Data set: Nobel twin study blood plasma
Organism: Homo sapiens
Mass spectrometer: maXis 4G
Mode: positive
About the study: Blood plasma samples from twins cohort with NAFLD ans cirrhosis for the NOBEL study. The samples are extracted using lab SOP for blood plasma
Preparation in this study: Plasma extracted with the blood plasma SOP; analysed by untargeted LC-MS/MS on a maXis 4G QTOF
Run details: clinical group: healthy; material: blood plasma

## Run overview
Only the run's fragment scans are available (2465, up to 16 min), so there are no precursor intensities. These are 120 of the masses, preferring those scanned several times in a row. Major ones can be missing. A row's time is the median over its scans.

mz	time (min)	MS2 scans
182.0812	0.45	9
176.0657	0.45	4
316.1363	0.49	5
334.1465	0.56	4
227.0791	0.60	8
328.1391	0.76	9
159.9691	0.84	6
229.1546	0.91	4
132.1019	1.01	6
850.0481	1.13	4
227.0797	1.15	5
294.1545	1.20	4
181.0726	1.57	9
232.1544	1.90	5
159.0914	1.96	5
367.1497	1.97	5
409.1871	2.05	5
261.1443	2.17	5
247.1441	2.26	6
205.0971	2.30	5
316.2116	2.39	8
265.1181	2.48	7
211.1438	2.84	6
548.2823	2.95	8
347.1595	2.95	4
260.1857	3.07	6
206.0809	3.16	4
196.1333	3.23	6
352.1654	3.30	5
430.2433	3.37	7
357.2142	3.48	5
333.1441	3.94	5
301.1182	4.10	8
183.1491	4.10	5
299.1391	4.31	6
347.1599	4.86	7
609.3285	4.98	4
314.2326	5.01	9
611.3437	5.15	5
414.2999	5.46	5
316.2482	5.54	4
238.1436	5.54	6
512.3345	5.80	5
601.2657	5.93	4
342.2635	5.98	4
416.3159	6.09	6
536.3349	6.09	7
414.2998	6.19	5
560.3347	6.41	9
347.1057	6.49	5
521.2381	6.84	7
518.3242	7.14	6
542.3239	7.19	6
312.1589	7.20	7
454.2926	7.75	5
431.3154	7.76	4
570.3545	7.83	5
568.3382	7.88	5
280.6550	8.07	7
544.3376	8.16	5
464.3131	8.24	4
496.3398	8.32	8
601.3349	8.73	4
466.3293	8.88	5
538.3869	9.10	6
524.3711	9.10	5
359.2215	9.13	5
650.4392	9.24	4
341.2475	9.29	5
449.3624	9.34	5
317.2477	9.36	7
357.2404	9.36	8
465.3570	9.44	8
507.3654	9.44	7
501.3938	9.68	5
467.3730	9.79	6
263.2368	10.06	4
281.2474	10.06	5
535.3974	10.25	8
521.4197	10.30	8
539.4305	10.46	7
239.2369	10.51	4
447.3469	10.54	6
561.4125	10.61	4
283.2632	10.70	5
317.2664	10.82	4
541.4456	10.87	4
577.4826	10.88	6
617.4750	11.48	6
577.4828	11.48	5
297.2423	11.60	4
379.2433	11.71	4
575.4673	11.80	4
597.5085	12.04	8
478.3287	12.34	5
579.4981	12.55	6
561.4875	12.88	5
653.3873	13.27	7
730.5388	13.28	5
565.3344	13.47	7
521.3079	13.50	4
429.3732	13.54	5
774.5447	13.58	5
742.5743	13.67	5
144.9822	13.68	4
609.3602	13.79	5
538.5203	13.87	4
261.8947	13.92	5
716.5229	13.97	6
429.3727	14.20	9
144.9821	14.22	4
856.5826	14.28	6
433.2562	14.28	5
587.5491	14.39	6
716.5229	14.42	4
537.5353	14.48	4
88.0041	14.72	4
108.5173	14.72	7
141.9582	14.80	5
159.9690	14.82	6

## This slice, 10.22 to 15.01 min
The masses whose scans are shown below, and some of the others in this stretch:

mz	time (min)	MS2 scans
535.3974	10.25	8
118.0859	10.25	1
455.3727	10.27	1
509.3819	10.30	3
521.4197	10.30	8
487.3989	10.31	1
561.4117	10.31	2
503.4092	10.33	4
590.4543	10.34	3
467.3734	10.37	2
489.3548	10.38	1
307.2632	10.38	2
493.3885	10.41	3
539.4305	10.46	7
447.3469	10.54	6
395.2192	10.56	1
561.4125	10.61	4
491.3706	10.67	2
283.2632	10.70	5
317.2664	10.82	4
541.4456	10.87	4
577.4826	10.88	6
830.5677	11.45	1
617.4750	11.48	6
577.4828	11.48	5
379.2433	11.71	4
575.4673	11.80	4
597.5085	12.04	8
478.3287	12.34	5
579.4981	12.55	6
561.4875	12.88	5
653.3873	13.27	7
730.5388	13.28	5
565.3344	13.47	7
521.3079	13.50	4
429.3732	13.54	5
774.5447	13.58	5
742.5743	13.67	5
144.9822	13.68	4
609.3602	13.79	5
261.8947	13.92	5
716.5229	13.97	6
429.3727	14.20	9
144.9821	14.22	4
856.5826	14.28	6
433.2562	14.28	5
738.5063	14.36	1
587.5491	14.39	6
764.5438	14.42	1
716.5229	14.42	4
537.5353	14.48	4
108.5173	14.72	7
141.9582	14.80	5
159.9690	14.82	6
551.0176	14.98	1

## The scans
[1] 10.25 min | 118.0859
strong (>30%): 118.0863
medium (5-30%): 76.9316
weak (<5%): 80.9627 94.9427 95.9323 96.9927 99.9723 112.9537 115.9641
Ion formula probably C5H12NO2+. A better scan would help confirm this.

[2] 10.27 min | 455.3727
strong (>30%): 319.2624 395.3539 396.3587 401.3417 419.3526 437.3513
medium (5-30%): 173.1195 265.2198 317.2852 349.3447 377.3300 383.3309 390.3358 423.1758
Ion formula probably C27H51O5+.

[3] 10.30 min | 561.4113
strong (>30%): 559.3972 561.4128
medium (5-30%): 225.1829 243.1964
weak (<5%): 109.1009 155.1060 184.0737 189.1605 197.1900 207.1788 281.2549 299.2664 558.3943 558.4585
Ion formula probably C32H58NaO6+. Another ion of the same compound would help confirm this.

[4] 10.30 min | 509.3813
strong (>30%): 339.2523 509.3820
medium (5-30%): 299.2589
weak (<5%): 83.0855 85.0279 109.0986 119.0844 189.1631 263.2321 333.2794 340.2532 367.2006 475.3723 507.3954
Ion formula probably C30H53O6+. A better scan would help confirm this. Confidence 0.77.
Peak formulas, by exact mass:
- 83.0855 C6H11+
- 85.0279 C4H5O2+
- 119.0844 C9H11+
- 189.1631 C14H21+
- 339.2523 C20H35O4+ (loss of C10H18O2)
- 509.3820 C30H53O6+ (precursor)

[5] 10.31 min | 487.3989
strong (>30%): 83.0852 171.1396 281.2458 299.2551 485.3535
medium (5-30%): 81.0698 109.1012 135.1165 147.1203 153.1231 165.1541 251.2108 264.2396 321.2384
Ion formula probably C28H55O6+. Some main peaks are unassigned, so the spectrum may be mixed.

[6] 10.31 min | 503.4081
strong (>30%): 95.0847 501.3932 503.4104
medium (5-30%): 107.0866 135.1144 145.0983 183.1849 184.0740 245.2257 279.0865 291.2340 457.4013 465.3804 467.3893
Ion formula probably C32H55O4+. A better scan would help confirm this.

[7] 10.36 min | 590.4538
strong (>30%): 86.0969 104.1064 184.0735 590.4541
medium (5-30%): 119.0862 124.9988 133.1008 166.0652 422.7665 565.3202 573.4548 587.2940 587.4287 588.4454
A weak lead: LPC O-24:2, C32H64NO6P, [M+H]+. Confidence 0.64.
Peak formulas, by exact mass:
- 86.0969 C5H12N+
- 104.1064 C5H14NO+
- 119.0862 C9H11+
- 124.9988 C2H6O4P+
- 133.1008 C10H13+
- 166.0652 C12H8N+
- 184.0735 C5H15NO4P+
- 590.4541 C32H65NO6P+ (precursor)

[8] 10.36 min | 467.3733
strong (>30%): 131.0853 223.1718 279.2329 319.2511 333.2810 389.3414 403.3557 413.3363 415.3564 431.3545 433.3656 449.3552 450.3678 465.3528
Low-mass fragments fit 131.0853 C10H11+.

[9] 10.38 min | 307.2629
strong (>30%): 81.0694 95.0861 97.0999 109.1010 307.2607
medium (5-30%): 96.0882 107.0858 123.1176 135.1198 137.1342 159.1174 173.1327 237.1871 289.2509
Neutral losses: H2O to 289.2509. Low-mass fragments fit 109.1010 C8H13+, 107.0858 C8H11+, 81.0694 C6H9+.

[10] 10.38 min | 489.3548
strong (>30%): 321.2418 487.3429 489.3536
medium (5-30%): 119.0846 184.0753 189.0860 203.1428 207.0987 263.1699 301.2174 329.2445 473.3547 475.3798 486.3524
Ion formula probably C28H50NaO5+. Another ion of the same compound would help confirm this.

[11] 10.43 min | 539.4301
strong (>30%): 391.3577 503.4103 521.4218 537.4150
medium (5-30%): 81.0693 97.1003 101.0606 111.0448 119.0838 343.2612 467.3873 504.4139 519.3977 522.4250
Ion formula probably C32H59O6+.

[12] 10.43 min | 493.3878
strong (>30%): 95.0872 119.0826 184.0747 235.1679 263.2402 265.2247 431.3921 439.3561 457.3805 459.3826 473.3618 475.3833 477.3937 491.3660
Neutral losses: 3 H2O to 439.3561.

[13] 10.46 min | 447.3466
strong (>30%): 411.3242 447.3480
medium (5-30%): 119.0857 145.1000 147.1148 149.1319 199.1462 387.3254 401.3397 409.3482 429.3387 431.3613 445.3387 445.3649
Ranked ion formulas (unconfirmed): C28H47O4+ 0.70. Top candidate: [M+H]+ of C28H46O4. Assuming C28H47O4+: fragment formulas: 411.3242 C28H43O2+, 401.3397 C27H45O2+, 387.3254 C26H43O2+, 149.1319 C11H17+, 145.1000 C11H13+, 119.0857 C9H11+. Neutral losses: 2 H2O to 411.3242, CH2O2 to 401.3397, C2H4O2 to 387.3254.

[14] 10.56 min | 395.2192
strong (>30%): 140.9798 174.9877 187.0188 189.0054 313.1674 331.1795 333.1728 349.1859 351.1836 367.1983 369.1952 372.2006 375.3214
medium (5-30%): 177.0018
Likely iron adduct ion: FeC17H38N3O2Na+. Confidence 0.70.

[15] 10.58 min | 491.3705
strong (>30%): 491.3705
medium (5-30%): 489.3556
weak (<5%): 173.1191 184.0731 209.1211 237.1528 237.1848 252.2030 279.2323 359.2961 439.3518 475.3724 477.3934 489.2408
Ion formula probably C28H52NaO5+. A better scan would help confirm this.

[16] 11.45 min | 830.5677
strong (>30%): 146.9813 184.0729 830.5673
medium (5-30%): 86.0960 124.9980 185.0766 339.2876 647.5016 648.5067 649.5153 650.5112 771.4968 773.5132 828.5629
Ion formula C46H82NNaO8P+; adduct and structure open. Confidence 0.94. Class: Glycerophospholipids.
Peak formulas, by exact mass:
- 86.0960 C5H12N+
- 146.9813 C2H5NaO4P+
- 339.2876 C21H39O3+

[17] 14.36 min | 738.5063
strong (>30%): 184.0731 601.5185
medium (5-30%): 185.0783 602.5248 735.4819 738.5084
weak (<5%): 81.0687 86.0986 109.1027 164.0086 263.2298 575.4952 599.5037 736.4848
Ion formula probably C39H74NNaO8P+. Confidence 0.77. Class: Glycerophospholipids.

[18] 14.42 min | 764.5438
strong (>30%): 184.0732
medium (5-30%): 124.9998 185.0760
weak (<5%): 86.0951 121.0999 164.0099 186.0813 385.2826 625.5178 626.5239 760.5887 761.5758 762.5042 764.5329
Ion formula probably C40H79NO10P+. Confidence 0.59. Class: Glycerophospholipids.
Peak formulas, by exact mass:
- 124.9998 C2H6O4P+
- 184.0732 C5H15NO4P+

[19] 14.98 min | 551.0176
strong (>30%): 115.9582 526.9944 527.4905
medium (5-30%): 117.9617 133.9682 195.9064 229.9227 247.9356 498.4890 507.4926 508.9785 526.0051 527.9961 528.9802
Reads as inorganic or metal-containing ion. Confidence 0.65.

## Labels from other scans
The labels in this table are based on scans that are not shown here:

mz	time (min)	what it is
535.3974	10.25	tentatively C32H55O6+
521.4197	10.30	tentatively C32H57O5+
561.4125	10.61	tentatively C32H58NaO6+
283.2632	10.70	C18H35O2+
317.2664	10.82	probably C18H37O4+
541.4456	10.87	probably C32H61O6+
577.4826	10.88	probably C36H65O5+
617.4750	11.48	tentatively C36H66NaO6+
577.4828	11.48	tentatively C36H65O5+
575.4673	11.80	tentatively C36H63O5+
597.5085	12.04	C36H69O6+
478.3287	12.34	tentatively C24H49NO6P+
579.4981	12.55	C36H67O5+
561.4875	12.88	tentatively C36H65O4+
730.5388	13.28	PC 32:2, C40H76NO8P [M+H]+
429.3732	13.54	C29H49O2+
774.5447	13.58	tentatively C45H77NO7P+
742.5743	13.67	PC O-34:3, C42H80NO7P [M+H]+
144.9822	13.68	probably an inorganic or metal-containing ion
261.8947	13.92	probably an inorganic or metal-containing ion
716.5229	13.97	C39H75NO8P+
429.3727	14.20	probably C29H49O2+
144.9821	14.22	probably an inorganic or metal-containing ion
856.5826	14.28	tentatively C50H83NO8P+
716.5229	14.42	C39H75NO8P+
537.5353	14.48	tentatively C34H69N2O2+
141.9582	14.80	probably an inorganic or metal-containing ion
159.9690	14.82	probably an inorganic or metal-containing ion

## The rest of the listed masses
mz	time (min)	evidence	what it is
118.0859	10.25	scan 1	tentatively C5H12NO2+
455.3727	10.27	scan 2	tentatively C27H51O5+
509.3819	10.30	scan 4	tentatively C30H53O6+
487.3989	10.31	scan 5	tentatively C28H55O6+ (the spectrum may be mixed)
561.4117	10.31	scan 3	tentatively C32H58NaO6+
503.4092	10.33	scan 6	tentatively C32H55O4+
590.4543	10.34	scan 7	tentatively LPC O-24:2, C32H64NO6P [M+H]+
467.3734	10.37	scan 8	unlabelled
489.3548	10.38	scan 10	tentatively C28H50NaO5+
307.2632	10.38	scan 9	unlabelled
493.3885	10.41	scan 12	unlabelled
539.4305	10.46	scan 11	tentatively C32H59O6+
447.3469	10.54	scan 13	unlabelled
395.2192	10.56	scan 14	probably an iron adduct ion
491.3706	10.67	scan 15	tentatively C28H52NaO5+
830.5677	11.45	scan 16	C46H82NNaO8P+
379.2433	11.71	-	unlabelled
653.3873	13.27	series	likely a PEG-type polymer or detergent, one of a series with steps of C2H4O
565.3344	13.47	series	likely a PEG-type polymer or detergent, one of a series with steps of C2H4O
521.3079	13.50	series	likely a PEG-type polymer or detergent, one of a series with steps of C2H4O
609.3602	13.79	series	likely a PEG-type polymer or detergent, one of a series with steps of C2H4O
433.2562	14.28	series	likely a PEG-type polymer or detergent, one of a series with steps of C2H4O
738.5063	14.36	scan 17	tentatively C39H74NNaO8P+
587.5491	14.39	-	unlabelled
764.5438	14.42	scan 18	tentatively C40H79NO10P+
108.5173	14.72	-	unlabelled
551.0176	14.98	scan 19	probably an inorganic or metal-containing ion